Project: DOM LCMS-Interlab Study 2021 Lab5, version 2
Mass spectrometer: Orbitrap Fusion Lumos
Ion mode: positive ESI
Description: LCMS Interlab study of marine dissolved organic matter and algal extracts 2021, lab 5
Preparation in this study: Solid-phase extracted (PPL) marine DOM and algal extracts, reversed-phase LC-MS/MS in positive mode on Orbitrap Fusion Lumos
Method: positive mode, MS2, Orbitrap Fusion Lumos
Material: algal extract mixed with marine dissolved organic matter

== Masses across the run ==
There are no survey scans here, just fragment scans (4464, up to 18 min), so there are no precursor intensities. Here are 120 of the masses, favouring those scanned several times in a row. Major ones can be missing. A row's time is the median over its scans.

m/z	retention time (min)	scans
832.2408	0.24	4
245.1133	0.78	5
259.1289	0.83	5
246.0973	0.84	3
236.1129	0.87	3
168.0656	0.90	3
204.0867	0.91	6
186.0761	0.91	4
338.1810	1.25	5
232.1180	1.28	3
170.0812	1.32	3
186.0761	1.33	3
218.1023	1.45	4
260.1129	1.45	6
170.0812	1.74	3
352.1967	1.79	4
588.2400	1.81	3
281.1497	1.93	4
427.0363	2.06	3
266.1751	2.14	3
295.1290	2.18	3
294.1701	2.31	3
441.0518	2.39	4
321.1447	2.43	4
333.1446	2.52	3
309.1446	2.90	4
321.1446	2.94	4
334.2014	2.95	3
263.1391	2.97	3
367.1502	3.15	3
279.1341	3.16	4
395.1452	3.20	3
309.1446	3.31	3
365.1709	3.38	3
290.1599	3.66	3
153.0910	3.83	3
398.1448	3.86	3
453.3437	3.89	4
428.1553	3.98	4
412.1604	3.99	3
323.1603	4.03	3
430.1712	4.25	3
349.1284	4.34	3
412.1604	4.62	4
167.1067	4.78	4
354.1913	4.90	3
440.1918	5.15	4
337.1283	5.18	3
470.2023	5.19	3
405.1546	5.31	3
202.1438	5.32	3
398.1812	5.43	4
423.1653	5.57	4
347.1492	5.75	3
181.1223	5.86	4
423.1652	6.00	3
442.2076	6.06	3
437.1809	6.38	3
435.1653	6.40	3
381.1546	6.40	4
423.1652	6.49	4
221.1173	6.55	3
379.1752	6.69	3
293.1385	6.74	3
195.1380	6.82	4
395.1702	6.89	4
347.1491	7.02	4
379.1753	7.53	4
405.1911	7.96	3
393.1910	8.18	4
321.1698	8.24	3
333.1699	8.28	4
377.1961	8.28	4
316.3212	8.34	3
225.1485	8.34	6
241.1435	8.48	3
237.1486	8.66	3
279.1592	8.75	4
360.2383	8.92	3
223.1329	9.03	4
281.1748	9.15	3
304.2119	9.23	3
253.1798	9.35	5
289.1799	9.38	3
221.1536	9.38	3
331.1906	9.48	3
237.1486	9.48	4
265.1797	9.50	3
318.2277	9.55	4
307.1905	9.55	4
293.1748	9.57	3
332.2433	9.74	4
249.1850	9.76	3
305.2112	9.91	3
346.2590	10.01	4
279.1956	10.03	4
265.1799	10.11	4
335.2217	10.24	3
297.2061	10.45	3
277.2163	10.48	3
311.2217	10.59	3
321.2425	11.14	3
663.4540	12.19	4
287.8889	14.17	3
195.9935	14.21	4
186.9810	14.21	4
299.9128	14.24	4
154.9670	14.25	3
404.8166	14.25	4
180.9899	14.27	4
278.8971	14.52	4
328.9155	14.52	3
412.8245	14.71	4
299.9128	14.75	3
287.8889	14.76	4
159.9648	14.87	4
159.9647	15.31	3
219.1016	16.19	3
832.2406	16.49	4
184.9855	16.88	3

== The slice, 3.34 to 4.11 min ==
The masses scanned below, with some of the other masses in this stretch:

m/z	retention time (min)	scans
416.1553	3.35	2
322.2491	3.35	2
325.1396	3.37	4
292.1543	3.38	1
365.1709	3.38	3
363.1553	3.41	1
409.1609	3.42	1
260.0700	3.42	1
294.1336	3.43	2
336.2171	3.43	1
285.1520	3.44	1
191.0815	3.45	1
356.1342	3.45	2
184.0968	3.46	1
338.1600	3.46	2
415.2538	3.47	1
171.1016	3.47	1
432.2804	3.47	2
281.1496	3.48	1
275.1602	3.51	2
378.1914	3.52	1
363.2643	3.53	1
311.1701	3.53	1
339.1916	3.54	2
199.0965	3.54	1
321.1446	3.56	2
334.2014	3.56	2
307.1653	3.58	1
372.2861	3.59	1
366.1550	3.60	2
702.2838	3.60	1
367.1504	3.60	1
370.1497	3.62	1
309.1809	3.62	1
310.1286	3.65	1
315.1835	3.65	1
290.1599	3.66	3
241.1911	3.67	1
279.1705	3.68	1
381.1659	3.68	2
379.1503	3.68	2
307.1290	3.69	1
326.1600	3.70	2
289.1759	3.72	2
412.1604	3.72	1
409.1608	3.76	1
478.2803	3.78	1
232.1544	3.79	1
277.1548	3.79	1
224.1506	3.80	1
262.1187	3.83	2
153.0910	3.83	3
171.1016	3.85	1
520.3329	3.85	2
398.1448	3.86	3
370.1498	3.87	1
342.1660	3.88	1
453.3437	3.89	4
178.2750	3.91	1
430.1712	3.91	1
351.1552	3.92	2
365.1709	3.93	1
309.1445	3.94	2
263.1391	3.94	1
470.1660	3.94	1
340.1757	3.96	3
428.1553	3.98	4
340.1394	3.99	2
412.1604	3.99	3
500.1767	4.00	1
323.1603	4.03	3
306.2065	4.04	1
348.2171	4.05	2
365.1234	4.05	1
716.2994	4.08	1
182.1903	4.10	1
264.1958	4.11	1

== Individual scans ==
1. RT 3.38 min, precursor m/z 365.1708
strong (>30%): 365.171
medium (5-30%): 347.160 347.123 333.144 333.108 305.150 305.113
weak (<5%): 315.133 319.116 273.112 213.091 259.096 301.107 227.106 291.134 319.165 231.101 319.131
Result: C18H25N2O6+; most likely C18H24N2O6 as [M+H]+. No structure assigned. Confidence 0.73.
Annotated peaks:
  365.171: precursor
  347.160: C18H23N2O5+ loss of H2O
  333.144: C17H21N2O5+ loss of CH4O
  319.165: C17H23N2O4+ loss of CH2O2
  319.116: C17H19O6+ loss of CH6N2
  315.133: C17H19N2O4+
  305.150: C16H21N2O4+ loss of C2H4O2
  305.113: C15H17N2O5+ loss of C3H8O
  301.107: C17H17O5+
  291.134: C15H19N2O4+ loss of C3H6O2
  273.112: C16H17O4+ loss of C2H8N2O2
  259.096: C15H15O4+
  231.101: C14H15O3+
  227.106: C15H15O2+
  213.091: C14H13O2+

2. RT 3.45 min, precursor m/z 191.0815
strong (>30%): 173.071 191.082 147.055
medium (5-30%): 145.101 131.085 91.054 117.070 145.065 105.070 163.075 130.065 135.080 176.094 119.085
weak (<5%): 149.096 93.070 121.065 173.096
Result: The ion is C10H11N2O2+. Confidence 1.00.
Annotated peaks:
  191.082: precursor
  173.071: C10H9N2O+ loss of H2O
  147.055: C8H7N2O+ loss of C2H4O
  135.080: C9H11O+ loss of CN2O
  130.065: C9H8N+ loss of CH3NO2
  121.065: C8H9O+ loss of C2H2N2O
  119.085: C9H11+ loss of CN2O2
  117.070: C9H9+ loss of CH2N2O2
  105.070: C8H9+ loss of C2H2N2O2
  93.070: C7H9+ loss of C3H2N2O2
  91.054: C7H7+

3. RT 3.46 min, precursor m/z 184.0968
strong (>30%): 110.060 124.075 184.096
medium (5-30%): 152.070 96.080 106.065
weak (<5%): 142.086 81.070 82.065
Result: C9H14NO3+; most likely C9H13NO3 as [M+H]+. No structure assigned. Confidence 0.81.
Annotated peaks:
  184.096: precursor
  152.070: C8H10NO2+ loss of CH4O
  142.086: C7H12NO2+ loss of C2H2O
  124.075: C7H10NO+ loss of C2H4O2
  110.060: C6H8NO+ loss of C3H6O2
  106.065: C7H8N+ loss of C2H6O3
  96.080: C6H10N+ loss of C3H4O3
  82.065: C5H8N+
  81.070: C6H9+

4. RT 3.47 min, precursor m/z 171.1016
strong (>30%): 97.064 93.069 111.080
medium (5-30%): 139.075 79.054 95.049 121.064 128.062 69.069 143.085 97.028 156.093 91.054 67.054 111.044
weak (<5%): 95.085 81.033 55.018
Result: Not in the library, but it fragments like Methyl jasmonate (CCC=CCC1C(=O)CCC1CC(=O)OC) offset by -54.0470 = -C4H6. 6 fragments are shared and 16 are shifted. So [M+H]+ of C9H14O3. The link is tentative.
Annotated peaks:
  139.075: C8H11O2+ loss of CH4O
  121.064: C8H9O+
  111.080: C7H11O+ loss of C2H4O2
  111.044: C6H7O2+ loss of C3H8O
  97.064: C6H9O+ loss of C3H6O2
  97.028: C5H5O2+ loss of C4H10O
  95.085: C7H11+ loss of C2H4O3
  95.049: C6H7O+ loss of C3H8O2
  93.069: C7H9+ loss of C2H6O3
  91.054: C7H7+
  79.054: C6H7+ loss of C3H8O3
  69.069: C5H9+
  67.054: C5H7+
  55.018: C3H3O+

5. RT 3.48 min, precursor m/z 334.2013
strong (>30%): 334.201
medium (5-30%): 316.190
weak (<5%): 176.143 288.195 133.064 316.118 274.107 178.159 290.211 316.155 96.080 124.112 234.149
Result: C19H28NO4+; most likely C19H27NO4 as [M+H]+. No structure assigned. Confidence 0.86.
Annotated peaks:
  334.201: precursor
  316.190: C19H26NO3+ loss of H2O
  290.211: C18H28NO2+ loss of CO2
  288.195: C18H26NO2+ loss of CH2O2
  234.149: C14H20NO2+
  178.159: C12H20N+
  176.143: C12H18N+
  133.064: C9H9O+
  124.112: C8H14N+
  96.080: C6H10N+

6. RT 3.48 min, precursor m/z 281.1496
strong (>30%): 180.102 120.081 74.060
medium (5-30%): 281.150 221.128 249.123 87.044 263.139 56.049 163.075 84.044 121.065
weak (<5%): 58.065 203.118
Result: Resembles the [M+H]+ spectrum of H-Thr-Phe-OH (CC(O)C(N)C(=O)NC(Cc1ccccc1)C(=O)O, m/z 267.1339); the precursor differs by +CH2. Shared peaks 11, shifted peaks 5. That gives C14H20N2O4 ([M+H]+). The link is tentative.
Annotated peaks:
  281.150: precursor
  263.139: C14H19N2O3+ loss of H2O
  249.123: C13H17N2O3+ loss of CH4O
  221.128: C12H17N2O2+ loss of C2H4O2
  203.118: C12H15N2O+ loss of C2H6O3
  180.102: C10H14NO2+
  163.075: C10H11O2+
  120.081: C8H10N+
  87.044: C4H7O2+
  84.044: C4H6NO+
  74.060: C3H8NO+
  58.065: C3H8N+
  56.049: C3H6N+

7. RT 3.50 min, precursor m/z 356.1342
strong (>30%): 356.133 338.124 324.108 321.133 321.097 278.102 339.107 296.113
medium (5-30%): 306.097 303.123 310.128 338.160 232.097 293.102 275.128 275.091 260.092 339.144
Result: C16H22NO8+; most likely C16H21NO8 as [M+H]+. No structure assigned. Confidence 0.78.
Annotated peaks:
  356.133: precursor
  339.107: C16H19O8+ loss of NH3
  338.124: C16H20NO7+ loss of H2O
  324.108: C15H18NO7+ loss of CH4O
  321.097: C16H17O7+ loss of H2O + NH3
  310.128: C15H20NO6+ loss of CH2O2
  306.097: C15H16NO6+
  296.113: C14H18NO6+ loss of C2H4O2
  293.102: C15H17O6+ loss of CH5NO2
  278.102: C14H16NO5+ loss of C2H6O3
  275.091: C15H15O5+
  260.092: C14H14NO4+
  232.097: C13H14NO3+

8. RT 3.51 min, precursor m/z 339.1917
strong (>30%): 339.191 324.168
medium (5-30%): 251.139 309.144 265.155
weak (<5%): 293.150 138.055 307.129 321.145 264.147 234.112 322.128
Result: Ion formula probably C17H27N2O5+. Confidence 0.79.
Annotated peaks:
  339.191: precursor
  324.168: C16H24N2O5+•
  309.144: C15H21N2O5+ loss of C2H6
  293.150: C15H21N2O4+ loss of C2H6O
  265.155: C14H21N2O3+ loss of C3H6O2
  251.139: C13H19N2O3+ loss of C4H8O2
  234.112: C13H16NO3+
  138.055: C7H8NO2+

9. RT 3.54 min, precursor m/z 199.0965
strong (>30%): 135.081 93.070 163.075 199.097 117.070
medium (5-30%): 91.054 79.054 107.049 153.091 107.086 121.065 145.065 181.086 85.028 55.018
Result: The ion is C10H15O4+. Confidence 1.00.
Annotated peaks:
  199.097: precursor
  181.086: C10H13O3+ loss of H2O
  163.075: C10H11O2+ loss of 2 H2O
  153.091: C9H13O2+ loss of CH2O2
  145.065: C10H9O+ loss of 3 H2O
  135.081: C9H11O+ loss of CH2O2 + H2O
  121.065: C8H9O+ loss of C2H6O3
  117.070: C9H9+
  107.086: C8H11+ loss of C2H4O4
  107.049: C7H7O+ loss of C3H8O3
  93.070: C7H9+
  91.054: C7H7+
  85.028: C4H5O2+
  79.054: C6H7+
  55.018: C3H3O+

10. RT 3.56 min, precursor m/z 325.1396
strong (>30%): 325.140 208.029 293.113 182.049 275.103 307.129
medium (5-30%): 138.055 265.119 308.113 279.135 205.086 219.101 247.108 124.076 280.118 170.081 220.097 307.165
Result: The ion is C15H21N2O6+. A better scan would help confirm this. Confidence 0.97.
Annotated peaks:
  325.140: precursor
  308.113: C15H18NO6+ loss of NH3
  307.129: C15H19N2O5+ loss of H2O
  293.113: C14H17N2O5+ loss of CH4O
  280.118: C14H18NO5+ loss of CH3NO
  275.103: C14H15N2O4+
  247.108: C13H15N2O3+ loss of C2H6O3
  220.097: C12H14NO3+
  219.101: C13H15O3+
  205.086: C12H13O3+
  170.081: C8H12NO3+
  138.055: C7H8NO2+
  124.076: C7H10NO+

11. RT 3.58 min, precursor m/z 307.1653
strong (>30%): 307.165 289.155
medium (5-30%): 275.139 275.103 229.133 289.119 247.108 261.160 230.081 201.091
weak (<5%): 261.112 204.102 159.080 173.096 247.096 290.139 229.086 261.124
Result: C16H23N2O4+; most likely C16H22N2O4 as [M+H]+. No structure assigned. Confidence 0.86.
Annotated peaks:
  307.165: precursor
  290.139: C16H20NO4+ loss of NH3
  289.155: C16H21N2O3+ loss of H2O
  275.139: C15H19N2O3+ loss of CH4O
  261.160: C15H21N2O2+ loss of CH2O2
  261.112: C15H17O4+ loss of CH6N2
  247.108: C13H15N2O3+ loss of C3H8O
  247.096: C14H15O4+ loss of C2H8N2
  230.081: C13H12NO3+
  229.133: C14H17N2O+ loss of C2H6O3
  229.086: C14H13O3+
  204.102: C12H14NO2+
  201.091: C13H13O2+
  173.096: C12H13O+
  159.080: C11H11O+

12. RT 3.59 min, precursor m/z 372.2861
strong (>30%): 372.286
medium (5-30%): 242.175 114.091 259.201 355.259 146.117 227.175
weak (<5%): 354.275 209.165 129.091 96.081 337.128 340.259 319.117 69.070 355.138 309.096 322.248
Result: C19H38N3O4+; most likely C19H37N3O4 as [M+H]+. No structure assigned. Confidence 0.99. Class: Fatty Acyls.
Annotated peaks:
  372.286: precursor
  355.259: C19H35N2O4+ loss of NH3
  354.275: C19H36N3O3+ loss of H2O
  340.259: C18H34N3O3+ loss of CH4O
  322.248: C18H32N3O2+
  259.201: C13H27N2O3+
  242.175: C13H24NO3+
  227.175: C12H23N2O2+
  209.165: C12H21N2O+
  146.117: C7H16NO2+
  129.091: C7H13O2+
  114.091: C6H12NO+
  96.081: C6H10N+
  69.070: C5H9+
Chance of each structure for C19H37N3O4 [M+H]+:
  COC(=O)CCCCCNC(=O)CCCCCNC(=O)CCCCCN (in silico), p=0.17
  not listed, p=0.83

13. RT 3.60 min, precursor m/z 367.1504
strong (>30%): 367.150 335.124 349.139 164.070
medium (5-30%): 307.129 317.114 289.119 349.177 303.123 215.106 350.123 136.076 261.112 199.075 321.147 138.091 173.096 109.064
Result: The ion is C17H23N2O7+. Confidence 0.99.
Annotated peaks:
  367.150: precursor
  350.123: C17H20NO7+ loss of NH3
  349.139: C17H21N2O6+ loss of H2O
  335.124: C16H19N2O6+ loss of CH4O
  307.129: C15H19N2O5+ loss of C2H4O2
  289.119: C15H17N2O4+ loss of C2H6O3
  261.112: C15H17O4+
  215.106: C14H15O2+
  199.075: C13H11O2+
  173.096: C12H13O+
  164.070: C9H10NO2+
  138.091: C8H12NO+
  136.076: C8H10NO+
  109.064: C7H9O+

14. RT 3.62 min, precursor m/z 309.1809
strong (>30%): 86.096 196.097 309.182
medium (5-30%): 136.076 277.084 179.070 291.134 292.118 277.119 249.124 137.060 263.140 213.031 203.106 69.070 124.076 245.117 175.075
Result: C16H25N2O4+; most likely C16H24N2O4 as [M+H]+. No structure assigned. Confidence 0.97. Class: Carboxylic acids and derivatives.
Annotated peaks:
  309.182: precursor
  263.140: C14H19N2O3+ loss of C2H6O
  249.124: C13H17N2O3+ loss of C3H8O
  245.117: C15H17O3+
  203.106: C13H15O2+
  196.097: C10H14NO3+
  179.070: C10H11O3+
  175.075: C11H11O2+
  137.060: C8H9O2+
  136.076: C8H10NO+
  124.076: C7H10NO+
  86.096: C5H12N+
  69.070: C5H9+
Chance of each structure for C16H24N2O4 [M+H]+:
  COC(=O)C(Cc1ccc(O)cc1)NC(=O)C(N)CC(C)C, p=0.18
  not listed, p=0.82

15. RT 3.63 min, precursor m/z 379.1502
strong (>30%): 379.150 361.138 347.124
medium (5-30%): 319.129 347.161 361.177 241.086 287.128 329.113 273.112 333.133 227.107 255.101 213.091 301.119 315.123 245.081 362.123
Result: Ion formula probably C18H23N2O7+. A better scan would help confirm this. Confidence 0.76.
Annotated peaks:
  379.150: precursor
  362.123: C18H20NO7+ loss of NH3
  361.138: C18H21N2O6+ loss of H2O
  347.124: C17H19N2O6+ loss of CH4O
  329.113: C17H17N2O5+
  319.129: C16H19N2O5+ loss of C2H4O2
  287.128: C17H19O4+ loss of CH4N2O3
  273.112: C16H17O4+
  255.101: C16H15O3+
  245.081: C14H13O4+
  241.086: C15H13O3+
  227.107: C15H15O2+
  213.091: C14H13O2+

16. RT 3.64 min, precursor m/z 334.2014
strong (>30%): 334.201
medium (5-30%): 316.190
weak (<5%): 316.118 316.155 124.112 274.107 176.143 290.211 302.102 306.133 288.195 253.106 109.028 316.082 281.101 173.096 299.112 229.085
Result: C19H28NO4+; most likely C19H27NO4 as [M+H]+. No structure assigned. Confidence 0.88.
Annotated peaks:
  334.201: precursor
  316.190: C19H26NO3+ loss of H2O
  290.211: C18H28NO2+ loss of CO2
  288.195: C18H26NO2+ loss of CH2O2
  176.143: C12H18N+
  173.096: C12H13O+
  124.112: C8H14N+
  109.028: C6H5O2+
Chance of each structure for C19H27NO4 [M+H]+:
  Drotebanol, COc1ccc2c(c1OC)C13CCN(C)C(C2)C1(O)CCC(O)C3, p=0.47
  CC1CN2C(=O)C3CCCC4(O)C(O)CCC45C(=O)C1CC2C35C, p=0.04
  O=C1CC2C3CCC4CCN5CCC4(C3CCC2(C(=O)O)C1)C5O (in silico), p=0.03
  not listed, p=0.46

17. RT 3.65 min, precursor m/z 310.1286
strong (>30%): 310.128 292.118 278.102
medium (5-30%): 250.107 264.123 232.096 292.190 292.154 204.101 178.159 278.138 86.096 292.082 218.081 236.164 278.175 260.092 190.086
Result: The ion is C15H20NO6+. Confidence 1.00.
Annotated peaks:
  310.128: precursor
  292.118: C15H18NO5+ loss of H2O
  278.102: C14H16NO5+ loss of CH4O
  264.123: C14H18NO4+ loss of CH2O2
  260.092: C14H14NO4+
  250.107: C13H16NO4+ loss of C2H4O2
  232.096: C13H14NO3+ loss of C2H6O3
  218.081: C12H12NO3+ loss of C3H8O3
  204.101: C12H14NO2+
  190.086: C11H12NO2+
  178.159: C12H20N+
  86.096: C5H12N+

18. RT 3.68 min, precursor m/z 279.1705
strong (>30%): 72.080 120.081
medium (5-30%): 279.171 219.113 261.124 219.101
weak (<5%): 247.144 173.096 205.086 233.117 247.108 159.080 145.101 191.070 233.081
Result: C15H23N2O3+; most likely C15H22N2O3 as [M+H]+. No structure assigned. Confidence 0.92. Class: Carboxylic acids and derivatives.
Annotated peaks:
  279.171: precursor
  247.144: C14H19N2O2+ loss of CH4O
  233.117: C14H17O3+ loss of CH6N2
  219.113: C12H15N2O2+ loss of C3H8O
  219.101: C13H15O3+ loss of C2H8N2
  205.086: C12H13O3+ loss of C3H10N2
  191.070: C11H11O3+ loss of C4H12N2
  173.096: C12H13O+
  159.080: C11H11O+
  145.101: C11H13+
  120.081: C8H10N+
  72.080: C4H10N+

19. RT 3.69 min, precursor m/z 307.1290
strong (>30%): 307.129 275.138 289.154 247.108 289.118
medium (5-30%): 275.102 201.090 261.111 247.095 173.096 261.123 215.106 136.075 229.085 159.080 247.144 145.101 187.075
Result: The ion is C15H19N2O5+. Confidence 0.99.
Annotated peaks:
  307.129: precursor
  289.118: C15H17N2O4+ loss of H2O
  275.102: C14H15N2O4+ loss of CH4O
  261.123: C14H17N2O3+ loss of CH2O2
  247.108: C13H15N2O3+ loss of C2H4O2
  247.095: C14H15O4+ loss of CH4N2O
  229.085: C14H13O3+ loss of CH6N2O2
  215.106: C14H15O2+ loss of CH4N2O3
  201.090: C13H13O2+
  187.075: C12H11O2+
  173.096: C12H13O+
  159.080: C11H11O+
  145.101: C11H13+
  136.075: C8H10NO+

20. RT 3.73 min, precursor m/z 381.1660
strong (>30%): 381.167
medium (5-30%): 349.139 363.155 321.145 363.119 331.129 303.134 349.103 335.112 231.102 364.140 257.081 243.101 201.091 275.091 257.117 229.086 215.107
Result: C18H25N2O7+; most likely C18H24N2O7 as [M+H]+. No structure assigned. A better scan would help confirm this. Confidence 0.86.
Annotated peaks:
  381.167: precursor
  363.155: C18H23N2O6+ loss of H2O
  349.139: C17H21N2O6+ loss of CH4O
  335.112: C17H19O7+ loss of CH6N2
  331.129: C17H19N2O5+
  321.145: C16H21N2O5+ loss of C2H4O2
  303.134: C16H19N2O4+ loss of C2H6O3
  275.091: C15H15O5+
  257.117: C16H17O3+
  257.081: C15H13O4+
  243.101: C15H15O3+
  231.102: C14H15O3+
  229.086: C14H13O3+
  215.107: C14H15O2+
  201.091: C13H13O2+

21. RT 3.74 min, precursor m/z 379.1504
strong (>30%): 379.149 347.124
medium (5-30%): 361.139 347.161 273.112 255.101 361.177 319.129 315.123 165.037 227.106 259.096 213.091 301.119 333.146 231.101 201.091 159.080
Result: Ion formula probably C18H23N2O7+. Confidence 0.72.
Annotated peaks:
  379.149: precursor
  361.139: C18H21N2O6+ loss of H2O
  347.124: C17H19N2O6+ loss of CH4O
  319.129: C16H19N2O5+ loss of C2H4O2
  273.112: C16H17O4+
  259.096: C15H15O4+
  255.101: C16H15O3+
  231.101: C14H15O3+
  227.106: C15H15O2+
  213.091: C14H13O2+
  201.091: C13H13O2+
  159.080: C11H11O+

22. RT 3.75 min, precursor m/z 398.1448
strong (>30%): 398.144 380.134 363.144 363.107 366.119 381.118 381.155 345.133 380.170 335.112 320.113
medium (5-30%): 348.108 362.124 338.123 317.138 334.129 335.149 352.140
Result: Ion formula probably C18H24NO9+. Confidence 0.89.
Annotated peaks:
  398.144: precursor
  381.118: C18H21O9+ loss of NH3
  380.134: C18H22NO8+ loss of H2O
  366.119: C17H20NO8+ loss of CH4O
  363.107: C18H19O8+ loss of H2O + NH3
  352.140: C17H22NO7+ loss of CH2O2
  348.108: C17H18NO7+
  338.123: C16H20NO7+ loss of C2H4O2
  335.112: C17H19O7+ loss of CH5NO2
  320.113: C16H18NO6+ loss of C2H6O3

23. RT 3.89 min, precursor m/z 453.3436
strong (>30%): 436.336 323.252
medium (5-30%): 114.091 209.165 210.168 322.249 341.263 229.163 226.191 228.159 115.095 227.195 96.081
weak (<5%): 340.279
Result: Ion formula probably C24H45N4O4+. Some main peaks are unassigned, so the spectrum may be mixed.

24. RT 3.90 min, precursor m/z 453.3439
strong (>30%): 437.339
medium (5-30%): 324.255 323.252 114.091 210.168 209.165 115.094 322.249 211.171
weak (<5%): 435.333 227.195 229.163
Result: The ion is C24H45N4O4+. A better scan would help confirm this. Some main peaks are unassigned, so the spectrum may be mixed.

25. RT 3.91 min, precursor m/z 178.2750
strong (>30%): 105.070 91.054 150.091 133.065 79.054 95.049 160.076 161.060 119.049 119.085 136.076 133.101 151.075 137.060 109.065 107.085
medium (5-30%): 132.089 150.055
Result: Not annotated.

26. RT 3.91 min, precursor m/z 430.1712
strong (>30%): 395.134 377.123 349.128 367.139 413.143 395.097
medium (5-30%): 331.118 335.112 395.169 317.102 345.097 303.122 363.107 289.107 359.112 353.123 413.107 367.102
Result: C19H28NO10+; most likely C19H24O10 as [M+NH4]+. No structure assigned. Confidence 0.94.
Annotated peaks:
  413.143: C19H25O10+ loss of NH3
  395.134: C19H23O9+ loss of H2O + NH3
  377.123: C19H21O8+ loss of 2 H2O + NH3
  367.139: C18H23O8+ loss of CH5NO2
  367.102: C17H19O9+
  363.107: C18H19O8+
  359.112: C19H19O7+
  353.123: C17H21O8+ loss of C2H7NO2
  349.128: C18H21O7+
  345.097: C18H17O7+
  335.112: C17H19O7+
  331.118: C18H19O6+
  317.102: C17H17O6+
  303.122: C17H19O5+
  289.107: C16H17O5+

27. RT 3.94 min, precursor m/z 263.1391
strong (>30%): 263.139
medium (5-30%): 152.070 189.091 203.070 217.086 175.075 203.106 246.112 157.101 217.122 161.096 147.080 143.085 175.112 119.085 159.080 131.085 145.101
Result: Ion formula probably C14H19N2O3+. Confidence 0.88.
Annotated peaks:
  263.139: precursor
  246.112: C14H16NO3+ loss of NH3
  217.086: C13H13O3+ loss of CH6N2
  203.106: C13H15O2+ loss of CH4N2O
  203.070: C12H11O3+ loss of C2H8N2
  189.091: C12H13O2+ loss of C2H6N2O
  175.112: C12H15O+ loss of C2H4N2O2
  175.075: C11H11O2+ loss of C3H8N2O
  161.096: C11H13O+
  159.080: C11H11O+
  157.101: C12H13+
  152.070: C8H10NO2+
  147.080: C10H11O+
  145.101: C11H13+
  143.085: C11H11+
  131.085: C10H11+
  119.085: C9H11+

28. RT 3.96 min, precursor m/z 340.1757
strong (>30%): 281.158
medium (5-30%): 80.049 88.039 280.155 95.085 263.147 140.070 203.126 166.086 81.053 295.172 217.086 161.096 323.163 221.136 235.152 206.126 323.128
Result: The ion is C17H26NO6+. A better scan would help confirm this.

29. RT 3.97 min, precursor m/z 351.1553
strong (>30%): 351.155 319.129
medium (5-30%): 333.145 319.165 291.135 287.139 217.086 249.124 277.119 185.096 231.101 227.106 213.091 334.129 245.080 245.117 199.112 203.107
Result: Ion formula probably C17H23N2O6+. Confidence 0.82.
Annotated peaks:
  351.155: precursor
  334.129: C17H20NO6+ loss of NH3
  319.129: C16H19N2O5+ loss of CH4O
  287.139: C16H19N2O3+ loss of CH2O2 + H2O
  249.124: C13H17N2O3+
  245.117: C15H17O3+
  245.080: C14H13O4+
  231.101: C14H15O3+
  227.106: C15H15O2+
  217.086: C13H13O3+
  213.091: C14H13O2+
  203.107: C13H15O2+
  199.112: C14H15O+
  185.096: C13H13O+

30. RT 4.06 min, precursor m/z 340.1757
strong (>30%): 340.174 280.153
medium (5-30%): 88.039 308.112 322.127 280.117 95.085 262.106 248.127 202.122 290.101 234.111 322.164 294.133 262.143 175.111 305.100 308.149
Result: The ion is C17H26NO6+. A better scan would help confirm this. Confidence 0.98.
Annotated peaks:
  340.174: precursor
  322.164: C17H24NO5+ loss of H2O
  308.149: C16H22NO5+ loss of CH4O
  294.133: C15H20NO5+ loss of C2H6O
  280.153: C15H22NO4+ loss of C2H4O2
  280.117: C14H18NO5+ loss of C3H8O
  262.143: C15H20NO3+ loss of C2H6O3
  262.106: C14H16NO4+
  248.127: C14H18NO3+ loss of C3H8O3
  234.111: C13H16NO3+
  202.122: C13H16NO+
  175.111: C12H15O+
  95.085: C7H11+
  88.039: C3H6NO2+

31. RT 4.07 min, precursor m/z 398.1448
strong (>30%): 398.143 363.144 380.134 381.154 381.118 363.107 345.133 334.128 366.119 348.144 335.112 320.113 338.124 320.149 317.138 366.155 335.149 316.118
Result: Ion formula probably C18H24NO9+. Confidence 0.89.
Annotated peaks:
  398.143: precursor
  381.118: C18H21O9+ loss of NH3
  380.134: C18H22NO8+ loss of H2O
  366.119: C17H20NO8+ loss of CH4O
  363.107: C18H19O8+ loss of H2O + NH3
  338.124: C16H20NO7+ loss of C2H4O2
  335.112: C17H19O7+ loss of CH5NO2
  334.128: C17H20NO6+ loss of CH2O2 + H2O
  320.149: C17H22NO5+ loss of CH2O4
  320.113: C16H18NO6+ loss of C2H6O3
  316.118: C17H18NO5+

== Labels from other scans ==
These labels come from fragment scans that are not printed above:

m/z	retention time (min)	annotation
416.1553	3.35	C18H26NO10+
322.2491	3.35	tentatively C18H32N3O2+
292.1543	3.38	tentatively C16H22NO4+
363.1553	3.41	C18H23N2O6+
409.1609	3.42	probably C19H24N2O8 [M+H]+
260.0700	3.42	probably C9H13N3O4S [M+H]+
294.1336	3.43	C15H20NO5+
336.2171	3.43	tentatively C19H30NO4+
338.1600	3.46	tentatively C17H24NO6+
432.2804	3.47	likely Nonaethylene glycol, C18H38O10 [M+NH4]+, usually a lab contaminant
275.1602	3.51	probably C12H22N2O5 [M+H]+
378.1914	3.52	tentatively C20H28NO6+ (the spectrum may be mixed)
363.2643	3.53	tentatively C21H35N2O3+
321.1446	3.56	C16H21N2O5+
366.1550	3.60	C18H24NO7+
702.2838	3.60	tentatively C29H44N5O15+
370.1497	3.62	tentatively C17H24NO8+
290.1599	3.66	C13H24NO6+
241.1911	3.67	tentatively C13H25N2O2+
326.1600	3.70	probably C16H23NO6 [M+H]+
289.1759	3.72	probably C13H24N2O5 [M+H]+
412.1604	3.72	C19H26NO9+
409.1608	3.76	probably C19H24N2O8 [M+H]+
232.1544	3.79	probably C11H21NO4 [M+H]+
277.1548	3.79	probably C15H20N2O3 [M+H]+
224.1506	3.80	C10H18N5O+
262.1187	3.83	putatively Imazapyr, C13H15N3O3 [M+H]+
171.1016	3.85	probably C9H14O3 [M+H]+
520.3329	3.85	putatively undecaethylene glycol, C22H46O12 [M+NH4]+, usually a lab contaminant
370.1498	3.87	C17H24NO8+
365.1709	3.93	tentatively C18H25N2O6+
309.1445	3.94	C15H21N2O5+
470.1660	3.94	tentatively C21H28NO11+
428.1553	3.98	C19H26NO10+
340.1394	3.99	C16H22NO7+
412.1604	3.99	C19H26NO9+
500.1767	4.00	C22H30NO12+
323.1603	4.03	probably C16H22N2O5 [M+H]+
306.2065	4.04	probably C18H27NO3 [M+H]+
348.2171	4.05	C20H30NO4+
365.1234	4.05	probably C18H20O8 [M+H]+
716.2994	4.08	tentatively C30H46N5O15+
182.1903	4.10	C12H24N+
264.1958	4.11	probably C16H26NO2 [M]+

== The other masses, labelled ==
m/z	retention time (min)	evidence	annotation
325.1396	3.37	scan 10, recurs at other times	probably C15H21N2O6+ (perhaps background, or a peak's tail)
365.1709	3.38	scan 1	probably C18H24N2O6 [M+H]+
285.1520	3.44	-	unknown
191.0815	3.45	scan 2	C10H11N2O2+
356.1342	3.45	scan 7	probably C16H21NO8 [M+H]+
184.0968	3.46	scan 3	probably C9H13NO3 [M+H]+
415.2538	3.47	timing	probably [M+H]+ of the molecule that gives 432.2804 (likely Nonaethylene glycol), usually a lab contaminant
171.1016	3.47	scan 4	probably C9H14O3 [M+H]+
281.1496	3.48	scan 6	probably C14H20N2O4 [M+H]+
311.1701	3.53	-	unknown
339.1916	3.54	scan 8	tentatively C17H27N2O5+
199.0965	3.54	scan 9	C10H15O4+
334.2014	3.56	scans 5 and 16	probably C19H27NO4 [M+H]+
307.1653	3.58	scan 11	probably C16H22N2O4 [M+H]+
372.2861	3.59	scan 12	probably C19H37N3O4 [M+H]+
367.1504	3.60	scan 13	C17H23N2O7+
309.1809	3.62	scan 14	probably C16H24N2O4 [M+H]+
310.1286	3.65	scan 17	C15H20NO6+
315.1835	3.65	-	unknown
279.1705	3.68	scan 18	probably C15H22N2O3 [M+H]+
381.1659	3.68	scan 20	probably C18H24N2O7 [M+H]+
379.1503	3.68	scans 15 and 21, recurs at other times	tentatively C18H23N2O7+ (perhaps background, or a peak's tail)
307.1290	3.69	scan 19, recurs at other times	C15H19N2O5+ (perhaps background, or a peak's tail)
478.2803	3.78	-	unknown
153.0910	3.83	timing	probably [M+H-H2O]+ of the molecule that gives 171.1016 (C9H14O3)
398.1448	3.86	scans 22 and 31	tentatively C18H24NO9+
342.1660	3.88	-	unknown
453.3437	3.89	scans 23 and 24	tentatively C24H45N4O4+ (the spectrum may be mixed)
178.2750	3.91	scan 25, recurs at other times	unknown (perhaps background, or a peak's tail)
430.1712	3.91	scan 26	probably C19H24O10 [M+NH4]+
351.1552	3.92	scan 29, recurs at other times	tentatively C17H23N2O6+ (perhaps background, or a peak's tail)
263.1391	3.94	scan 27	tentatively C14H19N2O3+
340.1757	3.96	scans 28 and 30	probably C17H26NO6+

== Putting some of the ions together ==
- At 3.47 min, 2 masses probably come from one molecule, likely Nonaethylene glycol (C18H38O10), usually a lab contaminant: 432.2804 [M+NH4]+ and 415.2538 [M+H]+.
- At 3.85 min, 2 masses probably come from one molecule, C9H14O3: 171.1016 [M+H]+ and 153.0910 [M+H-H2O]+.